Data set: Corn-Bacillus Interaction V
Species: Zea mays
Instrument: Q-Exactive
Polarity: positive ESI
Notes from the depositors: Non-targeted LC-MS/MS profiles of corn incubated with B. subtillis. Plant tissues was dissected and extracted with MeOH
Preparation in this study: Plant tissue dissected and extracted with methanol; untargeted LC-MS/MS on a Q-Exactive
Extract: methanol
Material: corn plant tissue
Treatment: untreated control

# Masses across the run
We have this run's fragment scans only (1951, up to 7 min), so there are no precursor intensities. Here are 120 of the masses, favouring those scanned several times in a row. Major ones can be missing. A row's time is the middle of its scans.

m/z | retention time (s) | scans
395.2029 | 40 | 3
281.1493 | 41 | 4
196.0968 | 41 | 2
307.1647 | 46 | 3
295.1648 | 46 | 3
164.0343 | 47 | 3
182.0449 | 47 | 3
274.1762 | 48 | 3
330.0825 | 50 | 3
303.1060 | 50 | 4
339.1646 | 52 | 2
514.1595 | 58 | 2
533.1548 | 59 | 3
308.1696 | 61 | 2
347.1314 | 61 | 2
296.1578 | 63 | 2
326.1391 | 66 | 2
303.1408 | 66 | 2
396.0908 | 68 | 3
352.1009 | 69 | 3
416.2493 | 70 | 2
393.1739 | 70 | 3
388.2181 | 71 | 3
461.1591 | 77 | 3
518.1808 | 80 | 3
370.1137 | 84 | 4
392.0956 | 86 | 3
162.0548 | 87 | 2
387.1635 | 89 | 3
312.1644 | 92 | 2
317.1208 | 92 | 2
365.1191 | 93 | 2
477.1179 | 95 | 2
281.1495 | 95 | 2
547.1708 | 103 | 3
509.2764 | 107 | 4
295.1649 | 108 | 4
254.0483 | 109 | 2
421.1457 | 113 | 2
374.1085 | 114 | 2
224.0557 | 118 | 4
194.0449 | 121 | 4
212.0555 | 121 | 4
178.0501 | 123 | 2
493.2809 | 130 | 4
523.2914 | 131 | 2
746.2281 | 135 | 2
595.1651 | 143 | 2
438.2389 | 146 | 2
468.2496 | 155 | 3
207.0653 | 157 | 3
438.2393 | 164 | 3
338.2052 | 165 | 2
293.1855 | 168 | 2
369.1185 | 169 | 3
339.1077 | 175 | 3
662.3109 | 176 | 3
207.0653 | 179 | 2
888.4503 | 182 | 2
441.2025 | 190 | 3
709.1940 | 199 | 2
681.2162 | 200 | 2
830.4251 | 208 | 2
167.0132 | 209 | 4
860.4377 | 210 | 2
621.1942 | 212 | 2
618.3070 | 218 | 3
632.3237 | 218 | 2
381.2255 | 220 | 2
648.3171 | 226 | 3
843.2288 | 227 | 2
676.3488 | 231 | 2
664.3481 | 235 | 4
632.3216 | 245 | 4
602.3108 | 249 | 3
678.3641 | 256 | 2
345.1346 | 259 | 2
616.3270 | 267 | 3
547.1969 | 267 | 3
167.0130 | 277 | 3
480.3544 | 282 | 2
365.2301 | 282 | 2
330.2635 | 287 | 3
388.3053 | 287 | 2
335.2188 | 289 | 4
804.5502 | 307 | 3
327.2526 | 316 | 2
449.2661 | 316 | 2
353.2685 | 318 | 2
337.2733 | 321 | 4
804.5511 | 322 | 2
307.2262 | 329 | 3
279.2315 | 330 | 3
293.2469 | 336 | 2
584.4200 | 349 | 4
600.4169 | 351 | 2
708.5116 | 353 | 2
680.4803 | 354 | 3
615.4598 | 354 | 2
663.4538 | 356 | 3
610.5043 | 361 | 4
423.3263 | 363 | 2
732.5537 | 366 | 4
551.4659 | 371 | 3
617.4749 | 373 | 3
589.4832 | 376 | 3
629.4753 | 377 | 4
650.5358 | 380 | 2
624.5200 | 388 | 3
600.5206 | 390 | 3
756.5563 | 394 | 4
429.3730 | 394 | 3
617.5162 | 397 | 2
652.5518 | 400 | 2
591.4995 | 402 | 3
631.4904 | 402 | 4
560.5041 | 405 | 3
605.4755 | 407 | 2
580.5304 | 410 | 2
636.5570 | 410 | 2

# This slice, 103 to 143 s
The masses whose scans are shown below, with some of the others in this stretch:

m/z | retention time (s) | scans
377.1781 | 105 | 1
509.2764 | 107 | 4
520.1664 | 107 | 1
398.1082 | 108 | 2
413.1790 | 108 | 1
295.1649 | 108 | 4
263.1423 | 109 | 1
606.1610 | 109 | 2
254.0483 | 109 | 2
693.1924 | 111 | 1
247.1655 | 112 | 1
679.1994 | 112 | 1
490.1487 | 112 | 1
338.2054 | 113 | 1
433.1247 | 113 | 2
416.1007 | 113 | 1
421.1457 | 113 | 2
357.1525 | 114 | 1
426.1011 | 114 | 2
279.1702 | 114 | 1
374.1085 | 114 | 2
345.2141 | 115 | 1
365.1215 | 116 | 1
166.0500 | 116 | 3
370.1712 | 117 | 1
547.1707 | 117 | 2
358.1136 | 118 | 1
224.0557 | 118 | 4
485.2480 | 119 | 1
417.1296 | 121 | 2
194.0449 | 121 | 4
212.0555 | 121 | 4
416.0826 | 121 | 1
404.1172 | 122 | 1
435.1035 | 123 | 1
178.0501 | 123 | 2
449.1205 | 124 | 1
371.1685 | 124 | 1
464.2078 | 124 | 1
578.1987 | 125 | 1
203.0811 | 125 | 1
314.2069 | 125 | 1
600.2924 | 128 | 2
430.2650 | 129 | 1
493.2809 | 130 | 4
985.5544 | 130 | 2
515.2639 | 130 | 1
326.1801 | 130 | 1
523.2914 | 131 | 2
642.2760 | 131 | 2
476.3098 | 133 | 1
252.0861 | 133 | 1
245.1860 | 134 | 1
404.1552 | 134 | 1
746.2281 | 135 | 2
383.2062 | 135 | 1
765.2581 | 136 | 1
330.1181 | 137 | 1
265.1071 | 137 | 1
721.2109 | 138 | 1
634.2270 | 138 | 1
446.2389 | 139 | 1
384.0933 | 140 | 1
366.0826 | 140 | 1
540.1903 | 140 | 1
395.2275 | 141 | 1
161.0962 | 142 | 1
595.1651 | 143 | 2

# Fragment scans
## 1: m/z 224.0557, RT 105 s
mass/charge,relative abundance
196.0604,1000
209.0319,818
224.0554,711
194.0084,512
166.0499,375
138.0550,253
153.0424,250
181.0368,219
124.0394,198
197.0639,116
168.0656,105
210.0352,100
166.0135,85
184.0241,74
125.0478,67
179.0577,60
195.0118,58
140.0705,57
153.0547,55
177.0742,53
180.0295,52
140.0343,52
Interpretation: C10H10NO5+; most likely C10H9NO5 as [M+H]+. No structure assigned.
Assigned peaks: m/z 124.0394 C6H6NO2+; m/z 138.0550 C7H8NO2+ (C3H2O3 lost); m/z 140.0343 C6H6NO3+ (C4H4O2 lost); m/z 140.0705 C7H10NO2+ (C3O3 lost); m/z 153.0424 C7H7NO3+•; m/z 153.0547 C8H9O3+ (C2HNO2 lost); m/z 166.0135 C7H4NO4+ (C3H6O lost); m/z 166.0499 C8H8NO3+ (C2H2O2 lost); m/z 168.0656 C8H10NO3+ (C2O2 lost); m/z 180.0295 C8H6NO4+ (C2H4O lost); m/z 181.0368 C8H7NO4+•; m/z 184.0241 C7H6NO5+ (C3H4 lost); m/z 196.0604 C9H10NO4+ (CO lost); m/z 209.0319 C9H7NO5+•; m/z 224.0554 C10H10NO5+ precursor

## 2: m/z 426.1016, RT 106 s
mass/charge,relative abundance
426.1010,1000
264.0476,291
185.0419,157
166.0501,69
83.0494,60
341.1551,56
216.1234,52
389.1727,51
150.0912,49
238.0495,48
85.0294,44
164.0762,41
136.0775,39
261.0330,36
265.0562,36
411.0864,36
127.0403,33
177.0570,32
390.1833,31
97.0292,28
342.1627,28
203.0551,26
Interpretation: C16H21NNaO11+; most likely C16H21NO11 as [M+Na]+. No structure assigned.
Assigned peaks: m/z 83.0494 C5H7O+; m/z 97.0292 C5H5O2+; m/z 150.0912 C9H12NO+; m/z 166.0501 C8H8NO3+; m/z 177.0570 C13H7N+•; m/z 185.0419 C6H10NaO5+; m/z 203.0551 C8H11O6+; m/z 216.1234 C10H18NO4+; m/z 238.0495 C14H8NO3+; m/z 264.0476 C10H11NNaO6+; m/z 265.0562 C9H13O9+; m/z 426.1010 C16H21NNaO11+ precursor

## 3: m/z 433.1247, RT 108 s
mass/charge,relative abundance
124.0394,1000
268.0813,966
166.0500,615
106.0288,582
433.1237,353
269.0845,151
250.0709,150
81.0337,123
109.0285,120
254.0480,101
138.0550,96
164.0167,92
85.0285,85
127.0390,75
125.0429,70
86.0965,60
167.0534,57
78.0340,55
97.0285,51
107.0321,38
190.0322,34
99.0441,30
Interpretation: Best ion formula, uncertain: C20H21N2O9+. Another ion of the same compound would help confirm this.
Assigned peaks: m/z 78.0340 C5H4N+; m/z 81.0337 C5H5O+; m/z 85.0285 C4H5O2+; m/z 86.0965 C5H12N+; m/z 97.0285 C5H5O2+; m/z 106.0288 C6H4NO+; m/z 109.0285 C6H5O2+; m/z 124.0394 C6H6NO2+; m/z 127.0390 C6H7O3+; m/z 138.0550 C7H8NO2+; m/z 166.0500 C8H8NO3+; m/z 250.0709 C12H12NO5+; m/z 268.0813 C12H14NO6+; m/z 433.1237 C20H21N2O9+ precursor

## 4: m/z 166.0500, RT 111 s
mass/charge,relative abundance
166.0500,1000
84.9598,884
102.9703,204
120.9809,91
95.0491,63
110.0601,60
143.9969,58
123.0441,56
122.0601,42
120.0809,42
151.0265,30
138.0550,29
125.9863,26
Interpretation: Composition C8H8NO3+; not identified further. May be an in-source fragment. Much of the strong signal is not assigned to this ion.

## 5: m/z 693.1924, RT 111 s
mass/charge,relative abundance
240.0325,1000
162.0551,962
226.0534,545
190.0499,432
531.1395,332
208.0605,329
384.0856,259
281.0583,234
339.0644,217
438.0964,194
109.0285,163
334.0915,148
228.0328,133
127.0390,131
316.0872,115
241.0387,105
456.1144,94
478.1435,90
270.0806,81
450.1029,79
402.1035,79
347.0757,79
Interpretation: Mass differences fit C6H10O5 to 531.1395. No formula scored well. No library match.

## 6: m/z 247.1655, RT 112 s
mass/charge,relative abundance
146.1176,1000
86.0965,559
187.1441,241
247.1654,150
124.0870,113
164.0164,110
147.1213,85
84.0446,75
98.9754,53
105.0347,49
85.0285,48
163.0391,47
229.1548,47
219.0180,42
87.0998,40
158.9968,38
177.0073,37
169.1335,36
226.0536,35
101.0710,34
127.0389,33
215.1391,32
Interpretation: Best ion formula, uncertain: C11H23N2O4+. Class: Carboxylic acids and derivatives.
Assigned peaks: m/z 84.0446 C4H6NO+; m/z 85.0285 C4H5O2+; m/z 86.0965 C5H12N+; m/z 146.1176 C7H16NO2+; m/z 187.1441 C9H19N2O2+ (C2H4O2 lost); m/z 229.1548 C11H21N2O3+ (H2O lost); m/z 247.1654 C11H23N2O4+ precursor

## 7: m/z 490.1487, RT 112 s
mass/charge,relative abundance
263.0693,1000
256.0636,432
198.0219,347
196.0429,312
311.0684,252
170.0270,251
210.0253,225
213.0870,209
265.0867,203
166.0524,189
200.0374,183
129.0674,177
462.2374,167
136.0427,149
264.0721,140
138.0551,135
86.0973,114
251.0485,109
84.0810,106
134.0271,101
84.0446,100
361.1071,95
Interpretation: Reads as calcium adduct ion (CaC15H34N2O11S+).

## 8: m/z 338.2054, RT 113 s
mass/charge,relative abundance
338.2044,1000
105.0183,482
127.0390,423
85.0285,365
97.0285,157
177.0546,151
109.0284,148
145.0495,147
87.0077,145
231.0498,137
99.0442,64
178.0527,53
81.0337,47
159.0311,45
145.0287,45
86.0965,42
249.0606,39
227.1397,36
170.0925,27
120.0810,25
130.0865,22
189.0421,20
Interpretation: By mass alone: 120.0810 C8H10N+, 105.0183 C3H5O4+, 87.0077 C3H3O3+, 86.0965 C5H12N+, 85.0285 C4H5O2+, 81.0337 C5H5O+. No formula scored well. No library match.

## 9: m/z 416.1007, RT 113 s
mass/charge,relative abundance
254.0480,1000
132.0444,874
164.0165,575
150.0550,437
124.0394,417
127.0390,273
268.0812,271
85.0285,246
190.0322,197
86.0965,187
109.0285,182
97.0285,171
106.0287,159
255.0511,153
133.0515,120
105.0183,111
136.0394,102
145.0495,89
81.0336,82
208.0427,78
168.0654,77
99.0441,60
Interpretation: Mass differences fit C6H10O5 to 254.0480. Ranked ion formulas (unconfirmed): C17H22NO9S+, score 0.59. Assuming C17H22NO9S+: peaks explained: 268.0812 C12H14NO6+, 254.0480 C11H12NO4S+, 208.0427 C10H10NO2S+, 190.0322 C10H8NOS+, 168.0654 C8H10NO3+, 164.0165 C8H6NOS+, 150.0550 C8H8NO2+, 145.0495 C6H9O4+, 127.0390 C6H7O3+, 109.0285 C6H5O2+, 105.0183 C3H5O4+, 99.0441 C5H7O2+, 97.0285 C5H5O2+, 85.0285 C4H5O2+, 81.0336 C5H5O+. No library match.

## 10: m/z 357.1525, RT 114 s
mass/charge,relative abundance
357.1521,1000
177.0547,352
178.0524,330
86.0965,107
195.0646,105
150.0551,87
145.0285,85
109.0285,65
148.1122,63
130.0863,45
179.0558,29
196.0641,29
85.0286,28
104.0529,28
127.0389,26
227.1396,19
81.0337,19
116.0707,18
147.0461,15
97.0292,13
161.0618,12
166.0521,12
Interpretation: By mass alone: 148.1122 C10H14N+, 116.0707 C5H10NO2+, 86.0965 C5H12N+, 85.0286 C4H5O2+. Possible markers: 86.0965 (leucine or isoleucine immonium). No formula scored well. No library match.

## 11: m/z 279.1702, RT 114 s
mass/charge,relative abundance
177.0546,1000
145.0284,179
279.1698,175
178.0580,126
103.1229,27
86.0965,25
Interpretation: [M+H]+ of C15H22N2O3, probably Feruloylcadaverine, COc1cc(C=CC(=O)NCCCCCN)ccc1O. Class: Cinnamic acids and derivatives.
Candidates for C15H22N2O3 [M+H]+, with the chance of each: Feruloylcadaverine, COc1cc(C=CC(=O)NCCCCCN)ccc1O (0.72); something else (0.28)
Assigned peaks: m/z 145.0284 C9H5O2+; m/z 177.0546 C10H9O3+ feruloyl acylium; m/z 279.1698 C15H23N2O3+ precursor

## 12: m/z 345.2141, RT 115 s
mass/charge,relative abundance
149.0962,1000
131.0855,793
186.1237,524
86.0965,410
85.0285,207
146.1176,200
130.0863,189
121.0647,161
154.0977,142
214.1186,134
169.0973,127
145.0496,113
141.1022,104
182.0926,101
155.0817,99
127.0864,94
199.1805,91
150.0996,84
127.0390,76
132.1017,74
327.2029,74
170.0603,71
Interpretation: Best ion formula, uncertain: C15H29N4O5+. A better scan would help confirm this.
Assigned peaks: m/z 85.0285 C4H5O2+; m/z 86.0965 C5H12N+; m/z 121.0647 C8H9O+; m/z 127.0390 C6H7O3+; m/z 127.0864 C6H11N2O+; m/z 130.0863 C6H12NO2+; m/z 131.0855 C10H11+; m/z 132.1017 C6H14NO2+; m/z 141.1022 C7H13N2O+; m/z 145.0496 C6H9O4+; m/z 146.1176 C7H16NO2+; m/z 149.0962 C10H13O+; m/z 154.0977 C7H12N3O+; m/z 155.0817 C7H11N2O2+; m/z 169.0973 C8H13N2O2+; m/z 170.0603 C11H8NO+; m/z 182.0926 C8H12N3O2+; m/z 186.1237 C8H16N3O2+; m/z 199.1805 C11H23N2O+; m/z 214.1186 C9H16N3O3+; m/z 327.2029 C15H27N4O4+ (H2O lost)

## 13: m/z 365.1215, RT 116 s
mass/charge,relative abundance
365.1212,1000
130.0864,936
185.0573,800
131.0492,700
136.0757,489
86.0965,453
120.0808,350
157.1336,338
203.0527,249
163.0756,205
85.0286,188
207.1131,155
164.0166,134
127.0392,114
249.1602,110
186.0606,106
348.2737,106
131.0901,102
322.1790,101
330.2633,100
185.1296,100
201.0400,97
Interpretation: Mass differences fit C6H12O6 to 185.0573. By mass alone: 120.0808 C8H10N+, 86.0965 C5H12N+, 85.0286 C4H5O2+. Possible markers: 120.0808 (phenylalanine immonium), 86.0965 (leucine or isoleucine immonium). Ranked ion formulas (unconfirmed): C12H22N4O7P+, score 0.11. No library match.

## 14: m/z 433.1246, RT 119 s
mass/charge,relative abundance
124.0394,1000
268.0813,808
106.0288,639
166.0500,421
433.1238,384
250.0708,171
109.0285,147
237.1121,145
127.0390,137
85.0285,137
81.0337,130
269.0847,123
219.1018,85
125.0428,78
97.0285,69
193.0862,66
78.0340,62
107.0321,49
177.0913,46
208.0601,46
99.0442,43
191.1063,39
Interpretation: Ranked ion formulas (unconfirmed): C20H21N2O9+, score 0.66. The first would be C20H20N2O9 as [M+H]+. Assuming C20H21N2O9+: fragments: 268.0813 C12H14NO6+, 250.0708 C12H12NO5+, 237.1121 C13H17O4+, 219.1018 C13H15O3+, 208.0601 C10H10NO4+, 193.0862 C11H13O3+, 177.0913 C11H13O2+, 166.0500 C8H8NO3+, 127.0390 C6H7O3+, 124.0394 C6H6NO2+, 109.0285 C6H5O2+, 106.0288 C6H4NO+, 99.0442 C5H7O2+, 97.0285 C5H5O2+, 85.0285 C4H5O2+, 81.0337 C5H5O+, 78.0340 C5H4N+. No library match.

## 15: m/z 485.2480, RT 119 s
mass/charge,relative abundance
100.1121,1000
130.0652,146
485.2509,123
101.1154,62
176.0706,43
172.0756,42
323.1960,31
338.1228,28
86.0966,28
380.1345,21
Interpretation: By mass alone: 130.0652 C9H8N+, 100.1121 C6H14N+. Ranked ion formulas (unconfirmed): C23H37N2O9+, score 0.14. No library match.

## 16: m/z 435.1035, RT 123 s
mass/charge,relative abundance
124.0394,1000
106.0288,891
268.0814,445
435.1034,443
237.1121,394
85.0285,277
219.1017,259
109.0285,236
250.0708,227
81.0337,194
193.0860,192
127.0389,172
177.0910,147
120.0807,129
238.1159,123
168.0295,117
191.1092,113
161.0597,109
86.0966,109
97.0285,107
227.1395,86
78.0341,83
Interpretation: By mass alone: 120.0807 C8H10N+, 86.0966 C5H12N+, 85.0285 C4H5O2+, 81.0337 C5H5O+, 78.0341 C5H4N+. Ranked ion formulas (unconfirmed): C19H19N2O10+, score 0.36. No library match.

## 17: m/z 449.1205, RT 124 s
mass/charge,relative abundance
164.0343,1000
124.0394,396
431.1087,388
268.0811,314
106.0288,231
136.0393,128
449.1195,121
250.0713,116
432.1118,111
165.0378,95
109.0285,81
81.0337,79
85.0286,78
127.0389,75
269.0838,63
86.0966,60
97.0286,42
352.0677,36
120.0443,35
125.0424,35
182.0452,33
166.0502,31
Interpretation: Mass differences fit H2O to 431.1087. By mass alone: 86.0966 C5H12N+, 85.0286 C4H5O2+. Ranked ion formulas (unconfirmed): C20H21N2O10+, score 0.18. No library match.

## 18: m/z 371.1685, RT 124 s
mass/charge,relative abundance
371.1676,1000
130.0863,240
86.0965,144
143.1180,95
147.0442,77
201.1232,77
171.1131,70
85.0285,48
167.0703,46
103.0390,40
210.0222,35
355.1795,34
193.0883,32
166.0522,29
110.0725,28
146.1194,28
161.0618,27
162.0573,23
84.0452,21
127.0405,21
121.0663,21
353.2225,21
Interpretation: By mass alone: 103.0390 C4H7O3+, 86.0965 C5H12N+, 85.0285 C4H5O2+, 84.0452 C4H6NO+. Possible markers: 86.0965 (leucine or isoleucine immonium). No formula scored well. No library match.

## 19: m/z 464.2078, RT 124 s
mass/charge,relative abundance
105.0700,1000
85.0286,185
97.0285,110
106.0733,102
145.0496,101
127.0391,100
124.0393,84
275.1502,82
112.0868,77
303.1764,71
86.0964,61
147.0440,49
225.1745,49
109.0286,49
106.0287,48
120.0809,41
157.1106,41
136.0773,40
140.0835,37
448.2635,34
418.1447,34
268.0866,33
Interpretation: By mass alone: 105.0700 C8H9+, 86.0964 C5H12N+, 85.0286 C4H5O2+. No formula scored well. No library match.

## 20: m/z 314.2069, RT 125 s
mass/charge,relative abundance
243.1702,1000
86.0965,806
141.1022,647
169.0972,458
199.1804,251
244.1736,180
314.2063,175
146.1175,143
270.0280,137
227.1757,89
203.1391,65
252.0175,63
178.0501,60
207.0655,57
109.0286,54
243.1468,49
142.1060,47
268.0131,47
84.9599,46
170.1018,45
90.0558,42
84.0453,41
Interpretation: C15H28N3O4+; most likely C15H27N3O4 as [M+H]+. No structure assigned.
Assigned peaks: m/z 84.0453 C4H6NO+; m/z 86.0965 C5H12N+; m/z 90.0558 C3H8NO2+; m/z 109.0286 C6H5O2+; m/z 141.1022 C7H13N2O+; m/z 146.1175 C7H16NO2+; m/z 169.0972 C8H13N2O2+; m/z 199.1804 C11H23N2O+; m/z 203.1391 C9H19N2O3+; m/z 227.1757 C12H23N2O2+ (C3H5NO2 lost); m/z 243.1702 C12H23N2O3+ (C3H5NO lost); m/z 314.2063 C15H28N3O4+ precursor

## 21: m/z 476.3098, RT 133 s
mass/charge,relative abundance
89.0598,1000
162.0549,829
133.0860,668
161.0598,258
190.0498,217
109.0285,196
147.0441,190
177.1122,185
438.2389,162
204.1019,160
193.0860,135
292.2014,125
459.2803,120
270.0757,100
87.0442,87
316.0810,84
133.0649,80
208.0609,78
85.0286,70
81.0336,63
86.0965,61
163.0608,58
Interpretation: By mass alone: 89.0598 C4H9O2+, 87.0442 C4H7O2+, 86.0965 C5H12N+, 85.0286 C4H5O2+. Possible markers: 89.0598 (polyethylene glycol unit). No formula scored well. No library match.

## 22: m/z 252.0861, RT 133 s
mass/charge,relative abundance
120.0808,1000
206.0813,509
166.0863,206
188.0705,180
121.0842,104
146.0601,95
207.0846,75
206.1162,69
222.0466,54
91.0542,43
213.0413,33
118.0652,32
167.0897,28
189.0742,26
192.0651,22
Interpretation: [M+H]+ of C12H13NO5, probably n-carboxyacetyl-d-phenylalanine, O=C(O)CC(=O)NC(Cc1ccccc1)C(=O)O. Class: Carboxylic acids and derivatives.
Candidates for C12H13NO5 [M+H]+, with the chance of each: n-carboxyacetyl-d-phenylalanine, O=C(O)CC(=O)NC(Cc1ccccc1)C(=O)O (0.73); something else (0.27)
Assigned peaks: m/z 91.0542 C7H7+ benzyl/tropylium; m/z 120.0808 C8H10N+ phenylalanine immonium; m/z 146.0601 C9H8NO+; m/z 166.0863 C9H12NO2+ from *NC(Cc1ccccc1)C(=O)O; m/z 188.0705 C11H10NO2+ (CH2O2 + H2O lost); m/z 206.0813 C11H12NO3+ (CH2O2 lost)

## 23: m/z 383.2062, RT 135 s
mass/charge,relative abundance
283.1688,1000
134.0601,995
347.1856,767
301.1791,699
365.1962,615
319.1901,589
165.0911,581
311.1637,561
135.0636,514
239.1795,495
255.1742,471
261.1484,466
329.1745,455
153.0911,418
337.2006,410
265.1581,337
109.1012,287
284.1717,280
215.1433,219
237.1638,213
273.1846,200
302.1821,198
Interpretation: C20H31O7+; most likely C20H30O7 as [M+H]+. No structure assigned.
Assigned peaks: m/z 109.1012 C8H13+; m/z 153.0911 C9H13O2+; m/z 165.0911 C10H13O2+; m/z 215.1433 C15H19O+; m/z 237.1638 C18H21+; m/z 239.1795 C18H23+; m/z 255.1742 C18H23O+; m/z 261.1484 C16H21O3+; m/z 265.1581 C19H21O+; m/z 273.1846 C18H25O2+; m/z 283.1688 C19H23O2+; m/z 301.1791 C19H25O3+; m/z 311.1637 C20H23O3+; m/z 319.1901 C19H27O4+ (CH2O2 + H2O lost); m/z 329.1745 C20H25O4+ (3 H2O lost); m/z 337.2006 C19H29O5+ (CH2O2 lost); m/z 347.1856 C20H27O5+ (2 H2O lost); m/z 365.1962 C20H29O6+ (H2O lost)

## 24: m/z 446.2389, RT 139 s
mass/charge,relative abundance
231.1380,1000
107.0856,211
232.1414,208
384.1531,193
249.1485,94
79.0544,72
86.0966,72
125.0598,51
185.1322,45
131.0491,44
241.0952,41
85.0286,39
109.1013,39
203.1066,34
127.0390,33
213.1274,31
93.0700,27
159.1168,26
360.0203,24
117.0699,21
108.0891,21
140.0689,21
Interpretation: C21H36NO9+; most likely C21H32O9 as [M+NH4]+. No structure assigned.
Assigned peaks: m/z 79.0544 C6H7+; m/z 107.0856 C8H11+; m/z 125.0598 C7H9O2+; m/z 131.0491 C9H7O+; m/z 185.1322 C14H17+; m/z 231.1380 C15H19O2+; m/z 249.1485 C15H21O3+

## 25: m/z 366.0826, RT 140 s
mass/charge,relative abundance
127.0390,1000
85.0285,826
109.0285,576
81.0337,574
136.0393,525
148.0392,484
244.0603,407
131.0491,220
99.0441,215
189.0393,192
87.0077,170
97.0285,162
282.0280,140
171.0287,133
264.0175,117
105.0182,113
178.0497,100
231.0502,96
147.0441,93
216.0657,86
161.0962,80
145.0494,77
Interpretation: Best ion formula, uncertain: C16H16NO9+. Another ion of the same compound would help confirm this.
Assigned peaks: m/z 81.0337 C5H5O+; m/z 85.0285 C4H5O2+; m/z 87.0077 C3H3O3+; m/z 97.0285 C5H5O2+; m/z 99.0441 C5H7O2+; m/z 105.0182 C3H5O4+; m/z 109.0285 C6H5O2+; m/z 127.0390 C6H7O3+; m/z 131.0491 C9H7O+; m/z 136.0393 C7H6NO2+; m/z 145.0494 C6H9O4+; m/z 147.0441 C9H7O2+; m/z 148.0392 C8H6NO2+; m/z 161.0962 C11H13O+; m/z 171.0287 C7H7O5+; m/z 178.0497 C9H8NO3+; m/z 189.0393 C7H9O6+; m/z 216.0657 C12H10NO3+; m/z 231.0502 C9H11O7+; m/z 244.0603 C13H10NO4+

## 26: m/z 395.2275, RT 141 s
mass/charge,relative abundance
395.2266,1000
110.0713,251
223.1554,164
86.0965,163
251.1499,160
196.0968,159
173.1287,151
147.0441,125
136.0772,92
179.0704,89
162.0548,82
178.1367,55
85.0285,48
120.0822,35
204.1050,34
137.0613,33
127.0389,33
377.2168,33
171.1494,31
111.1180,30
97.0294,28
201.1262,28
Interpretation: Best ion formula, uncertain: C17H32N4NaO5+. Another ion of the same compound would help confirm this.
Assigned peaks: m/z 85.0285 C4H5O2+; m/z 86.0965 C5H12N+; m/z 97.0294 C5H5O2+; m/z 110.0713 C5H8N3+; m/z 127.0389 C6H7O3+; m/z 147.0441 C9H7O2+; m/z 162.0548 C9H8NO2+; m/z 171.1494 C9H19N2O+; m/z 173.1287 C8H17N2O2+; m/z 179.0704 C10H11O3+; m/z 196.0968 C10H14NO3+; m/z 251.1499 C12H19N4O2+; m/z 377.2168 C17H30N4NaO4+ (H2O lost); m/z 395.2266 C17H32N4NaO5+ precursor

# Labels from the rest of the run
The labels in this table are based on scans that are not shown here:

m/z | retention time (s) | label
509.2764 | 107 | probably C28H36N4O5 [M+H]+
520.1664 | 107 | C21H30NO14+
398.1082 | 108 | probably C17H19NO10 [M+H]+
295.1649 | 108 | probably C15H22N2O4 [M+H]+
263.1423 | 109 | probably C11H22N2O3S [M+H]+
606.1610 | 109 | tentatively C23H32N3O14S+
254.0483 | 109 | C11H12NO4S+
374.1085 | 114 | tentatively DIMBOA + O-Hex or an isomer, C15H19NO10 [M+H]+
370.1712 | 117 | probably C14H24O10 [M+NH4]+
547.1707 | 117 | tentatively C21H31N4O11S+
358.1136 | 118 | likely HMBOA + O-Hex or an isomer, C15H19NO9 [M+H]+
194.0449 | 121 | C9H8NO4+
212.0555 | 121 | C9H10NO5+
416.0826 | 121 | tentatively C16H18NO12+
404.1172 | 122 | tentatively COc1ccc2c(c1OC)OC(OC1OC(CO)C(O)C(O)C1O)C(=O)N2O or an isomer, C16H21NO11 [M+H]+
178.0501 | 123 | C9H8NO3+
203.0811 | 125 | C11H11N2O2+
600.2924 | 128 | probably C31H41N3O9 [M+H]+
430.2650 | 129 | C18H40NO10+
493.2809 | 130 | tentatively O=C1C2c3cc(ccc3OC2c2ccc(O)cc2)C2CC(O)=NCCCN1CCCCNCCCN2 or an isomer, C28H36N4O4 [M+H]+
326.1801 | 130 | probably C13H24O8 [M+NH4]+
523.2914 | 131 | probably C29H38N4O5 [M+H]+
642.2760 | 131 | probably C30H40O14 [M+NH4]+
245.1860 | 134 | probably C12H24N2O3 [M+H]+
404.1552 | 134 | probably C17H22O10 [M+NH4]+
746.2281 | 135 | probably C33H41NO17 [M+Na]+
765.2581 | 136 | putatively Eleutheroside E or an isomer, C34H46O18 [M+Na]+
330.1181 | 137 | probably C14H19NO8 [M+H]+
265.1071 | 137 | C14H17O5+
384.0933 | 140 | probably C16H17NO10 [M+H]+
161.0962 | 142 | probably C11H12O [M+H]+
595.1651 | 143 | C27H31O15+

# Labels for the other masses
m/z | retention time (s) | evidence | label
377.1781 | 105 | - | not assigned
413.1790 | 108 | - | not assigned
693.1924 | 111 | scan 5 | not assigned
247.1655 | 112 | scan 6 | tentatively C11H23N2O4+
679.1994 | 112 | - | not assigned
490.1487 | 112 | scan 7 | probably a calcium adduct ion
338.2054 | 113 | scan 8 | not assigned
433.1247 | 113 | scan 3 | tentatively C20H21N2O9+
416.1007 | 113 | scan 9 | not assigned
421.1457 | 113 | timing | probably [M+NH4]+ of the molecule that gives 426.1011 (C16H21NO11)
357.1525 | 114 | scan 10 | not assigned
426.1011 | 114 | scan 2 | probably C16H21NO11 [M+Na]+
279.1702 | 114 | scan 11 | likely Feruloylcadaverine, C15H22N2O3 [M+H]+
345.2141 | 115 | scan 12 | tentatively C15H29N4O5+
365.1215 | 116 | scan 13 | not assigned
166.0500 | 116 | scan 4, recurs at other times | probably C8H8NO3+ (the spectrum may be mixed) (perhaps background, or a peak's tail)
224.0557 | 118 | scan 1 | probably C10H9NO5 [M+H]+
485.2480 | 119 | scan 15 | not assigned
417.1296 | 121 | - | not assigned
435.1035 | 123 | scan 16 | not assigned
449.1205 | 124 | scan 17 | not assigned
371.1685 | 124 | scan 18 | not assigned
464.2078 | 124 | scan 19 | not assigned
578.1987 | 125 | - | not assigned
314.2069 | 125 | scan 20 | probably C15H27N3O4 [M+H]+
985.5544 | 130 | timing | probably [2M+H]+ of the molecule that gives 493.2809 (C28H36N4O4)
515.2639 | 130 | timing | probably [M+Na]+ of the molecule that gives 493.2809 (C28H36N4O4)
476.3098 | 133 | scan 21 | not assigned
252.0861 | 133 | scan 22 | likely n-carboxyacetyl-d-phenylalanine, C12H13NO5 [M+H]+
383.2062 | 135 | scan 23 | probably C20H30O7 [M+H]+
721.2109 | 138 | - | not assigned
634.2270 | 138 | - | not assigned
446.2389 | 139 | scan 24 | probably C21H32O9 [M+NH4]+
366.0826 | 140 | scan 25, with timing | probably [M+H-H2O]+ of the molecule that gives 384.0933 (C16H17NO10)
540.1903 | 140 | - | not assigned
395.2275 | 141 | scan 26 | tentatively C17H32N4NaO5+

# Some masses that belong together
- At 114 s, 2 masses probably come from one molecule, C16H21NO11: 426.1011 [M+Na]+ and 421.1457 [M+NH4]+.
- At 130 s, 3 masses probably come from one molecule, tentatively O=C1C2c3cc(ccc3OC2c2ccc(O)cc2)C2CC(O)=NCCCN1CCCCNCCCN2 or an isomer (C28H36N4O4): 493.2809 [M+H]+, 515.2639 [M+Na]+ and 985.5544 [2M+H]+.
- At 140 s, 2 masses probably come from one molecule, C16H17NO10: 384.0933 [M+H]+ and 366.0826 [M+H-H2O]+.